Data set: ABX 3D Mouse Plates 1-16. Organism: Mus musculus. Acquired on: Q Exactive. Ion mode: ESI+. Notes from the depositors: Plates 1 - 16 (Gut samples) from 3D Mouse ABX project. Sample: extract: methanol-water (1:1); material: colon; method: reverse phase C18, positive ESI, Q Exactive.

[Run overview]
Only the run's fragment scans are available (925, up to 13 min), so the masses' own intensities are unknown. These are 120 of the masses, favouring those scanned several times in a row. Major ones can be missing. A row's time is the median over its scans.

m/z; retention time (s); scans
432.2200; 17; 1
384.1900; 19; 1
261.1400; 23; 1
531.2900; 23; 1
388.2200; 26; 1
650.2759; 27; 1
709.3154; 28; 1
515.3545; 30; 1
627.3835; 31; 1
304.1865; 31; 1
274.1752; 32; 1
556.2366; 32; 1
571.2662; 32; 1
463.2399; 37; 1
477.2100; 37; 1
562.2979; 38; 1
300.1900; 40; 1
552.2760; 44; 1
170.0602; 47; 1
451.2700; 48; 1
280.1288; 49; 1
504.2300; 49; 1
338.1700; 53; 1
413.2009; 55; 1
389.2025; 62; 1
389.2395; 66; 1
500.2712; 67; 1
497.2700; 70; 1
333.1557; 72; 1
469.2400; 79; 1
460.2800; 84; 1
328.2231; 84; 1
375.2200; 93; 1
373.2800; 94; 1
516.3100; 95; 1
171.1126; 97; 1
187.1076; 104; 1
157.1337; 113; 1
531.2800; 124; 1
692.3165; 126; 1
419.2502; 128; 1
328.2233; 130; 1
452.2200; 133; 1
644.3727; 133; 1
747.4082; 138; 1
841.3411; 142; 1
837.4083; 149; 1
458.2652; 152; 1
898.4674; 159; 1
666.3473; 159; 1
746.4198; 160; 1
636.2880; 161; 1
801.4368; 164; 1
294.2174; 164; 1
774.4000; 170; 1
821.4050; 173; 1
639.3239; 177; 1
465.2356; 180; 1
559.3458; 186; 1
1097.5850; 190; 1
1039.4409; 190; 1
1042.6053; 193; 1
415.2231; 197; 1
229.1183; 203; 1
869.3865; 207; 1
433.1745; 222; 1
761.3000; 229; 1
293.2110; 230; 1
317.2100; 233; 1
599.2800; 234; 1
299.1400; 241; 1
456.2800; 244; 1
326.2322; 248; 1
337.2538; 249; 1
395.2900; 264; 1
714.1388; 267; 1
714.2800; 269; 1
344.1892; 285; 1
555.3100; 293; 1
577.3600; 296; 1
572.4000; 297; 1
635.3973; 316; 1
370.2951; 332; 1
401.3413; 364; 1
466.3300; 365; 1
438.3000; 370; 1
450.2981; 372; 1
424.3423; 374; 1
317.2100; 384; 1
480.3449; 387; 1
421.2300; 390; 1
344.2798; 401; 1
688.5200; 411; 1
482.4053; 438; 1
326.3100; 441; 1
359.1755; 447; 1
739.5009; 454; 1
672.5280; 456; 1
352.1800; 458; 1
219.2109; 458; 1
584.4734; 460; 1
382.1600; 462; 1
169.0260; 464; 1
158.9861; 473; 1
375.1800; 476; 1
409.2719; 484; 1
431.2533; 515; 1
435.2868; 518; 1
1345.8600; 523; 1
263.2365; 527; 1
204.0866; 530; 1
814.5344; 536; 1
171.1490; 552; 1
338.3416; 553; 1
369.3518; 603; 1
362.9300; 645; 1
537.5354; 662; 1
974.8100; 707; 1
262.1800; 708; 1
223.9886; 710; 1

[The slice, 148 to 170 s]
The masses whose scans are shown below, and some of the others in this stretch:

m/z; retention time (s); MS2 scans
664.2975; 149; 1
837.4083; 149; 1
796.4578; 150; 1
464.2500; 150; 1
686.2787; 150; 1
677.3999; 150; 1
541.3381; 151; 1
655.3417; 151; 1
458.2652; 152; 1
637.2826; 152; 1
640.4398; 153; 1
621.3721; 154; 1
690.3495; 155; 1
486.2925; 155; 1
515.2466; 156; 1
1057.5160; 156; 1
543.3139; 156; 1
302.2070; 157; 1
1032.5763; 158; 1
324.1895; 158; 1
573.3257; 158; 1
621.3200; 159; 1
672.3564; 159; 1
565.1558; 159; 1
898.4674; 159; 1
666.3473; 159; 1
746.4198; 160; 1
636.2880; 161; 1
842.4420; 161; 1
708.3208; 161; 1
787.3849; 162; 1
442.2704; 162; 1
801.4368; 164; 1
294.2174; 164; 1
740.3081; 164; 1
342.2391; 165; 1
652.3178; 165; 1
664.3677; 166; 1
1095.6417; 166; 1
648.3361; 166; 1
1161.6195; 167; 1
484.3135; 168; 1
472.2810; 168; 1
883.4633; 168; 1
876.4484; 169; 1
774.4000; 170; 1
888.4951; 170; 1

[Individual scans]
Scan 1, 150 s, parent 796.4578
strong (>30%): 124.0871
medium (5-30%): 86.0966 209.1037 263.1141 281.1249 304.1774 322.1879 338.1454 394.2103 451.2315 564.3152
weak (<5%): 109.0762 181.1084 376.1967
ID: Low-mass fragments fit 124.0871 C6H10N3+, 86.0966 C5H12N+.

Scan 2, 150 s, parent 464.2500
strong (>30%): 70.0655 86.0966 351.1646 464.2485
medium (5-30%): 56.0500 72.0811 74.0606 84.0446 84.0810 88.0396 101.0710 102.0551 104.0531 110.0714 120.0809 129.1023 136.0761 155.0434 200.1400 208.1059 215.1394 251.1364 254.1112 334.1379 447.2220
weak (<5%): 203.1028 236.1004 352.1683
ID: Tentative composition C20H35N5NaO6+. Confidence 0.58.
Peak assignments: 56.0500: C3H6N+; 70.0655: C4H8N+; 72.0811: C4H10N+; 74.0606: C3H8NO+; 84.0446: C4H6NO+; 84.0810: C5H10N+; 86.0966: C5H12N+; 88.0396: C3H6NO2+; 101.0710: C4H9N2O+; 102.0551: C4H8NO2+; 110.0714: C5H8N3+; 120.0809: C8H10N+; 136.0761: C8H10NO+; 155.0434: C4H8N2NaO3+; 200.1400: C9H18N3O2+; 203.1028: C8H15N2O4+; 208.1059: C8H15N3NaO2+; 215.1394: C10H19N2O3+; 236.1004: C9H15N3NaO3+; 254.1112: C9H17N3NaO4+; 334.1379: C14H21N3NaO5+; 351.1646: C14H24N4NaO5+; 447.2220: C20H32N4NaO6+; 464.2485: C20H35N5NaO6+ (precursor)

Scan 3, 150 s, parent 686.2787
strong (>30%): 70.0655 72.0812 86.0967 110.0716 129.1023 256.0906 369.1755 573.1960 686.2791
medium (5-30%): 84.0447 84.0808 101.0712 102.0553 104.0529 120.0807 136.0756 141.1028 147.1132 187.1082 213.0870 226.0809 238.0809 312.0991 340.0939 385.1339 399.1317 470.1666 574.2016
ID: C26H45N7NaO11S+; most likely C26H45N7O11S as [M+Na]+. No structure assigned. Another ion of the same compound would help confirm this. Confidence 0.84.
Peak assignments: 70.0655: C4H8N+; 72.0812: C4H10N+; 84.0447: C4H6NO+; 84.0808: C5H10N+; 86.0967: C5H12N+; 101.0712: C4H9N2O+; 102.0553: C4H8NO2+; 104.0529: C4H10NS+; 110.0716: C5H8N3+; 120.0807: C8H10N+; 136.0756: C8H10NO+; 141.1028: C7H13N2O+; 147.1132: C6H15N2O2+; 187.1082: C8H15N2O3+; 686.2791: C26H45N7NaO11S+ (precursor)

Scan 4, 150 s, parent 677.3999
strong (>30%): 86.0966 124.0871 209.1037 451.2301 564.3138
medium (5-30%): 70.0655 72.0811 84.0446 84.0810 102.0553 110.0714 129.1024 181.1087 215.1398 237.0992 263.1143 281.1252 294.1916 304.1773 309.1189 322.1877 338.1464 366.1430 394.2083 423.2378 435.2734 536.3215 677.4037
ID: Low-mass fragments fit 124.0871 C6H10N3+, 110.0714 C5H8N3+, 102.0553 C4H8NO2+, 86.0966 C5H12N+, 84.0810 C5H10N+, 84.0446 C4H6NO+, 72.0811 C4H10N+, 70.0655 C4H8N+. Often a marker: 86.0966 (leucine or isoleucine immonium), 70.0655 (proline immonium); isomers are possible.

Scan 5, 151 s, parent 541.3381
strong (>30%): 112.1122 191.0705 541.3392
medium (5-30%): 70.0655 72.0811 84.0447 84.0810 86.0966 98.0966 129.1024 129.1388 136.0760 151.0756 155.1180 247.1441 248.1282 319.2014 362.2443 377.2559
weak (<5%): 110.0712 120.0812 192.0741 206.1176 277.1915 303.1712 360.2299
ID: C30H45N4O5+; most likely C30H44N4O5 as [M+H]+. No structure assigned. Confidence 0.88.
Peak assignments: 70.0655: C4H8N+; 72.0811: C4H10N+; 84.0447: C4H6NO+; 84.0810: C5H10N+; 86.0966: C5H12N+; 98.0966: C6H12N+; 110.0712: C5H8N3+; 112.1122: C7H14N+; 120.0812: C8H10N+; 129.1388: C7H17N2+; 136.0760: C8H10NO+; 151.0756: C9H11O2+; 155.1180: C8H15N2O+; 191.0705: C11H11O3+; 206.1176: C12H16NO2+; 247.1441: C14H19N2O2+; 248.1282: C14H18NO3+; 277.1915: C16H25N2O2+; 303.1712: C17H23N2O3+; 319.2014: C18H27N2O3+; 362.2443: C20H32N3O3+; 377.2559: C20H33N4O3+; 541.3392: C30H45N4O5+ (precursor)

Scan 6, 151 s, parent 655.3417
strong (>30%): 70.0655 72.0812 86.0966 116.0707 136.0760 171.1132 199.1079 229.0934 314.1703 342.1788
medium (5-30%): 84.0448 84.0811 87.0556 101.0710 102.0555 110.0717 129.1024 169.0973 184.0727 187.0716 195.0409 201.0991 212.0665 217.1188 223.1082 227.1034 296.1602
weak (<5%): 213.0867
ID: C28H47N8O10+; most likely C28H46N8O10 as [M+H]+. No structure assigned. Confidence 0.74. Class: Polypeptides.
Peak assignments: 70.0655: C4H8N+; 72.0812: C4H10N+; 84.0448: C4H6NO+; 84.0811: C5H10N+; 86.0966: C5H12N+; 87.0556: C3H7N2O+; 101.0710: C4H9N2O+; 102.0555: C4H8NO2+; 110.0717: C5H8N3+; 116.0707: C5H10NO2+; 136.0760: C8H10NO+; 169.0973: C8H13N2O2+; 171.1132: C8H15N2O2+; 187.0716: C7H11N2O4+; 199.1079: C9H15N2O3+; 201.0991: C7H13N4O3+; 212.0665: C8H10N3O4+; 213.0867: C9H13N2O4+; 217.1188: C9H17N2O4+; 223.1082: C11H15N2O3+; 229.0934: C8H13N4O4+; 296.1602: C14H22N3O4+

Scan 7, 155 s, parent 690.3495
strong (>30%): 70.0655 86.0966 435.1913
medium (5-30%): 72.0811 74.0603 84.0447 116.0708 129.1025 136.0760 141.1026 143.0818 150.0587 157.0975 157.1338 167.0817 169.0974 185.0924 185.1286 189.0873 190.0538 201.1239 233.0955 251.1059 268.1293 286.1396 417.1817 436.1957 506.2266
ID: C29H52N7O10S+; most likely C29H51N7O10S as [M+H]+. No structure assigned. Confidence 0.94. Class: Polypeptides.
Peak assignments: 70.0655: C4H8N+; 72.0811: C4H10N+; 74.0603: C3H8NO+; 84.0447: C4H6NO+; 86.0966: C5H12N+; 116.0708: C5H10NO2+; 136.0760: C8H10NO+; 141.1026: C7H13N2O+; 143.0818: C6H11N2O2+; 150.0587: C5H12NO2S+; 157.0975: C7H13N2O2+; 157.1338: C8H17N2O+; 167.0817: C8H11N2O2+; 169.0974: C8H13N2O2+; 185.0924: C8H13N2O3+; 185.1286: C9H17N2O2+; 189.0873: C7H13N2O4+; 190.0538: C7H12NO3S+; 201.1239: C9H17N2O3+; 251.1059: C9H19N2O4S+; 268.1293: C12H18N3O4+; 286.1396: C12H20N3O5+; 417.1817: C17H29N4O6S+; 435.1913: C17H31N4O7S+

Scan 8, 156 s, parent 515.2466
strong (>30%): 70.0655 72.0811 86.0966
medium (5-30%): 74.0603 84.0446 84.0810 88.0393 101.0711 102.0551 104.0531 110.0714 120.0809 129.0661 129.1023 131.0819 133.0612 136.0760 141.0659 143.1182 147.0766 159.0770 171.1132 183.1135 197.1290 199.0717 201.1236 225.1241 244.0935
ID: Low-mass fragments fit 171.1132 C8H15N2O2+, 159.0770 C6H11N2O3+, 147.0766 C5H11N2O3+, 143.1182 C7H15N2O+, 141.0659 C6H9N2O2+, 136.0760 C8H10NO+, 131.0819 C5H11N2O2+, 129.0661 C5H9N2O2+, 120.0809 C8H10N+, 110.0714 C5H8N3+, 102.0551 C4H8NO2+, 101.0711 C4H9N2O+, 88.0393 C3H6NO2+, 86.0966 C5H12N+, 84.0810 C5H10N+, 84.0446 C4H6NO+, 74.0603 C3H8NO+, 72.0811 C4H10N+, 70.0655 C4H8N+. Often a marker: 120.0809 (phenylalanine immonium), 110.0714 (histidine immonium), 86.0966 (leucine or isoleucine immonium); isomers are possible.

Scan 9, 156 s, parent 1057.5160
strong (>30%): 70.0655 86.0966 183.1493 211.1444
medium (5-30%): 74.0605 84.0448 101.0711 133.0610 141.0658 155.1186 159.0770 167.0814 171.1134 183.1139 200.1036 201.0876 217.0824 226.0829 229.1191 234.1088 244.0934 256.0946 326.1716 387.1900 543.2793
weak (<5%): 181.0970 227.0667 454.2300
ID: Low-mass fragments fit 171.1134 C8H15N2O2+, 159.0770 C6H11N2O3+, 155.1186 C8H15N2O+, 141.0658 C6H9N2O2+, 101.0711 C4H9N2O+, 86.0966 C5H12N+, 84.0448 C4H6NO+, 74.0605 C3H8NO+, 70.0655 C4H8N+. Often a marker: 86.0966 (leucine or isoleucine immonium), 84.0448 (glutamate or glutamine fragment), 70.0655 (proline immonium); isomers are possible.

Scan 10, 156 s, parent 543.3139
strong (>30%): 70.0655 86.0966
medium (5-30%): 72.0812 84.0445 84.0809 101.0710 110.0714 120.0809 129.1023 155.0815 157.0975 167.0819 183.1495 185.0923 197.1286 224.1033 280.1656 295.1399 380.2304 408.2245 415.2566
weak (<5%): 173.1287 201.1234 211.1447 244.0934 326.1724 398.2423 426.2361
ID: C24H43N6O8+; most likely C24H42N6O8 as [M+H]+. No structure assigned. This scan alone may not settle the call. Confidence 0.85.
Peak assignments: 70.0655: C4H8N+; 72.0812: C4H10N+; 84.0445: C4H6NO+; 84.0809: C5H10N+; 86.0966: C5H12N+; 101.0710: C4H9N2O+; 110.0714: C5H8N3+; 120.0809: C8H10N+; 155.0815: C7H11N2O2+; 157.0975: C7H13N2O2+; 167.0819: C8H11N2O2+; 173.1287: C8H17N2O2+; 183.1495: C10H19N2O+; 185.0923: C8H13N2O3+; 197.1286: C10H17N2O2+; 201.1234: C9H17N2O3+; 211.1447: C11H19N2O2+; 224.1033: C10H14N3O3+; 244.0934: C9H14N3O5+; 280.1656: C14H22N3O3+; 326.1724: C15H24N3O5+; 380.2304: C18H30N5O4+; 408.2245: C19H30N5O5+; 415.2566: C19H35N4O6+; 426.2361: C19H32N5O6+

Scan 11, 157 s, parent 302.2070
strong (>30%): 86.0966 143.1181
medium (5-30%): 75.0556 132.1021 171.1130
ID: C14H28N3O4+; most likely C14H27N3O4 as [M+H]+. No structure assigned. Confidence 0.99.
Peak assignments: 75.0556: C2H7N2O+; 86.0966: C5H12N+; 132.1021: C6H14NO2+; 143.1181: C7H15N2O+; 171.1130: C8H15N2O2+
Chance of each structure for C14H27N3O4 [M+H]+: Gly-Ile-Ile, CCC(C)C(NC(=O)C(NC(=O)CN)C(C)CC)C(=O)O: 0.17; Gly-Leu-Ile, CCC(C)C(NC(=O)C(CC(C)C)NC(=O)CN)C(=O)O: 0.05; Gly-Ile-Leu, CCC(C)C(NC(=O)CN)C(=O)NC(CC(C)C)C(=O)O: 0.04; something else: 0.74

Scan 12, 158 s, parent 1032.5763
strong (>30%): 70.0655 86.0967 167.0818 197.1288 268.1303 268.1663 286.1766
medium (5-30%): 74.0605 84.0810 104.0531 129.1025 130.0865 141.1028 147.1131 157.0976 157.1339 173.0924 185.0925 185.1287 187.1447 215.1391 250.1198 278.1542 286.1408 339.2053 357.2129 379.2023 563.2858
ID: Low-mass fragments fit 173.0924 C7H13N2O3+, 167.0818 C8H11N2O2+, 157.1339 C8H17N2O+, 157.0976 C7H13N2O2+, 147.1131 C6H15N2O2+, 141.1028 C7H13N2O+, 130.0865 C6H12NO2+, 86.0967 C5H12N+, 84.0810 C5H10N+, 74.0605 C3H8NO+, 70.0655 C4H8N+. Often a marker: 86.0967 (leucine or isoleucine immonium), 84.0810 (lysine or pipecolate immonium), 70.0655 (proline immonium); isomers are possible.

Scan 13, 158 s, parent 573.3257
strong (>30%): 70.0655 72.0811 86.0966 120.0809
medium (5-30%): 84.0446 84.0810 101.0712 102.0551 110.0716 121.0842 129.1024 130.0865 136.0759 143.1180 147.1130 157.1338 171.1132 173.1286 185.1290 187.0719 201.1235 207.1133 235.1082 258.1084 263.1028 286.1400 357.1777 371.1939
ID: Formula candidates: C25H45N6O9+ 0.09. Low-mass fragments fit 173.1286 C8H17N2O2+, 171.1132 C8H15N2O2+, 157.1338 C8H17N2O+, 147.1130 C6H15N2O2+, 143.1180 C7H15N2O+, 136.0759 C8H10NO+, 130.0865 C6H12NO2+, 120.0809 C8H10N+, 110.0716 C5H8N3+, 102.0551 C4H8NO2+, 101.0712 C4H9N2O+, 86.0966 C5H12N+, 84.0810 C5H10N+, 84.0446 C4H6NO+, 72.0811 C4H10N+, 70.0655 C4H8N+. Often a marker: 120.0809 (phenylalanine immonium), 86.0966 (leucine or isoleucine immonium), 84.0810 (lysine or pipecolate immonium); isomers are possible.

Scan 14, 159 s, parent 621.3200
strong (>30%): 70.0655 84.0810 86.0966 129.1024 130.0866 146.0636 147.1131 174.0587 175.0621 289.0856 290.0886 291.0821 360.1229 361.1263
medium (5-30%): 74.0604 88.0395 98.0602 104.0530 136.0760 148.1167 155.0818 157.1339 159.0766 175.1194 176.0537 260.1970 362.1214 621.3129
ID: C27H46N6NaO9+; most likely C27H46N6O9 as [M+Na]+. No structure assigned. Another ion of the same compound would help confirm this. Confidence 0.71.
Peak assignments: 70.0655: C4H8N+; 74.0604: C3H8NO+; 84.0810: C5H10N+; 86.0966: C5H12N+; 88.0395: C3H6NO2+; 98.0602: C5H8NO+; 130.0866: C6H12NO2+; 136.0760: C8H10NO+; 147.1131: C6H15N2O2+; 155.0818: C7H11N2O2+; 157.1339: C8H17N2O+; 159.0766: C6H11N2O3+; 175.1194: C6H15N4O2+; 260.1970: C12H26N3O3+; 289.0856: C19H13O3+

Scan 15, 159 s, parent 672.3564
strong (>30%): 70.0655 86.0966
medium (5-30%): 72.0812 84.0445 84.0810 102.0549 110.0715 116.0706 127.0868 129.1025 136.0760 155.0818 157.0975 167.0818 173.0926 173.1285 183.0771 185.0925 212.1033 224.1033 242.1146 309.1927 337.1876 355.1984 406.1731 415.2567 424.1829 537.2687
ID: Low-mass fragments fit 173.0926 C7H13N2O3+, 167.0818 C8H11N2O2+, 157.0975 C7H13N2O2+, 155.0818 C7H11N2O2+, 136.0760 C8H10NO+, 127.0868 C6H11N2O+, 116.0706 C5H10NO2+, 110.0715 C5H8N3+, 102.0549 C4H8NO2+, 86.0966 C5H12N+, 84.0810 C5H10N+, 84.0445 C4H6NO+, 72.0812 C4H10N+, 70.0655 C4H8N+. Often a marker: 86.0966 (leucine or isoleucine immonium), 70.0655 (proline immonium); isomers are possible.

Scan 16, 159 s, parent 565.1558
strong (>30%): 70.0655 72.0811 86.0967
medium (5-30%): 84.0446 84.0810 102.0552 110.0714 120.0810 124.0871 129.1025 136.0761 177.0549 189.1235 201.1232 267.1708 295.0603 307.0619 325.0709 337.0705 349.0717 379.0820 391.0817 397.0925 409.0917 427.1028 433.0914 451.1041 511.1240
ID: Low-mass fragments fit 136.0761 C8H10NO+, 124.0871 C6H10N3+, 120.0810 C8H10N+, 110.0714 C5H8N3+, 102.0552 C4H8NO2+, 86.0967 C5H12N+, 84.0810 C5H10N+, 84.0446 C4H6NO+, 72.0811 C4H10N+, 70.0655 C4H8N+. Often a marker: 120.0810 (phenylalanine immonium), 86.0967 (leucine or isoleucine immonium), 70.0655 (proline immonium); isomers are possible.

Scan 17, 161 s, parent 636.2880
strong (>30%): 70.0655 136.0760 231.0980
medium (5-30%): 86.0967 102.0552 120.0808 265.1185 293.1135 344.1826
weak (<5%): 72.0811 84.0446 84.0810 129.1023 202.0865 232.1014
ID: C29H42N5O11+; most likely C29H41N5O11 as [M+H]+. No structure assigned. Confidence 0.96. Class: Polypeptides.
Peak assignments: 70.0655: C4H8N+; 72.0811: C4H10N+; 84.0446: C4H6NO+; 84.0810: C5H10N+; 86.0967: C5H12N+; 102.0552: C4H8NO2+; 120.0808: C8H10N+; 136.0760: C8H10NO+; 202.0865: C12H12NO2+; 231.0980: C9H15N2O5+; 265.1185: C13H17N2O4+; 293.1135: C14H17N2O5+; 344.1826: C15H26N3O6+

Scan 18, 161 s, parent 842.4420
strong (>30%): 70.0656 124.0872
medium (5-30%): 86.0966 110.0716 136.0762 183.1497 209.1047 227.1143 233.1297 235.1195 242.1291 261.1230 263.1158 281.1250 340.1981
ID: Tentative composition C40H60N9O11+. Confidence 0.80.
Peak assignments: 70.0656: C4H8N+; 86.0966: C5H12N+; 110.0716: C5H8N3+; 124.0872: C6H10N3+; 136.0762: C8H10NO+; 183.1497: C10H19N2O+; 209.1047: C11H15NO3+•; 227.1143: C9H15N4O3+; 233.1297: C13H17N2O2+; 235.1195: C11H15N4O2+; 242.1291: C14H16N3O+; 261.1230: C14H17N2O3+

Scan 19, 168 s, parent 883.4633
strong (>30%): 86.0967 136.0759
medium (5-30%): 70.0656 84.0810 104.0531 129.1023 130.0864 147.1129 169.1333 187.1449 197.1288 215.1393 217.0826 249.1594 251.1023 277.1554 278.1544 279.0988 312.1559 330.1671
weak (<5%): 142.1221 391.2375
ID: Low-mass fragments fit 147.1129 C6H15N2O2+, 136.0759 C8H10NO+, 130.0864 C6H12NO2+, 86.0967 C5H12N+, 84.0810 C5H10N+, 70.0656 C4H8N+. Often a marker: 136.0759 (tyrosine immonium), 86.0967 (leucine or isoleucine immonium), 70.0656 (proline immonium); isomers are possible.

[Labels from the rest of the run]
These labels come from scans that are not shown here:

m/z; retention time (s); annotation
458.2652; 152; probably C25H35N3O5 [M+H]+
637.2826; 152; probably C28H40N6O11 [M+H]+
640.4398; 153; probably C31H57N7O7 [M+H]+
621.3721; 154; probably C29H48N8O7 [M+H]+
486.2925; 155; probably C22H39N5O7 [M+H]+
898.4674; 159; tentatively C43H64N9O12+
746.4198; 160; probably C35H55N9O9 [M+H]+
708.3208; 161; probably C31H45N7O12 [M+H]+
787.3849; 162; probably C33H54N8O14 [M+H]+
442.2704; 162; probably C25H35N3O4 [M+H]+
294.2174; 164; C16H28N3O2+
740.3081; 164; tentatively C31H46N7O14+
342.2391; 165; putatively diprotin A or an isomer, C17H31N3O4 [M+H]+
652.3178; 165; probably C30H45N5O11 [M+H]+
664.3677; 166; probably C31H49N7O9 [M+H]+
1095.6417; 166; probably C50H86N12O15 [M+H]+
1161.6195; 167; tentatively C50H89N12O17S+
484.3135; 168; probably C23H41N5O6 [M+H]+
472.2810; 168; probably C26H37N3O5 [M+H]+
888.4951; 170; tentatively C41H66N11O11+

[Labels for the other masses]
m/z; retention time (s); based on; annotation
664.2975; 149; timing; probably [M+H]+ of the molecule that gives 686.2787 (C26H45N7O11S)
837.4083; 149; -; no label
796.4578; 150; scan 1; no label
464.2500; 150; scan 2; tentatively C20H35N5NaO6+
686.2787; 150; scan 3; probably C26H45N7O11S [M+Na]+
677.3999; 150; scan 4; no label
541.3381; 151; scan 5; probably C30H44N4O5 [M+H]+
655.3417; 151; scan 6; probably C28H46N8O10 [M+H]+
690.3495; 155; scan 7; probably C29H51N7O10S [M+H]+
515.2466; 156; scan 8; no label
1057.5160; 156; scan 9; no label
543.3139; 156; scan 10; probably C24H42N6O8 [M+H]+
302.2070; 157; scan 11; probably C14H27N3O4 [M+H]+
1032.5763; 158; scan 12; no label
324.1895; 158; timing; probably [M+Na]+ of the molecule that gives 302.2070 (C14H27N3O4)
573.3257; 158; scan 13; no label
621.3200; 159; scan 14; probably C27H46N6O9 [M+Na]+
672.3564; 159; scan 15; no label
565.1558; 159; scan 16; no label
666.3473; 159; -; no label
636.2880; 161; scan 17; probably C29H41N5O11 [M+H]+
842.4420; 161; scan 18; tentatively C40H60N9O11+
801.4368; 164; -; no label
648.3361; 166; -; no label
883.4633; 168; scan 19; no label
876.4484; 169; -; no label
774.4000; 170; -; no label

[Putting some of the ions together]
- At 150 s, 2 masses probably come from one molecule, C26H45N7O11S: 686.2787 [M+Na]+ and 664.2975 [M+H]+.
- At 157 s, 2 masses probably come from one molecule, C14H27N3O4: 302.2070 [M+H]+ and 324.1895 [M+Na]+.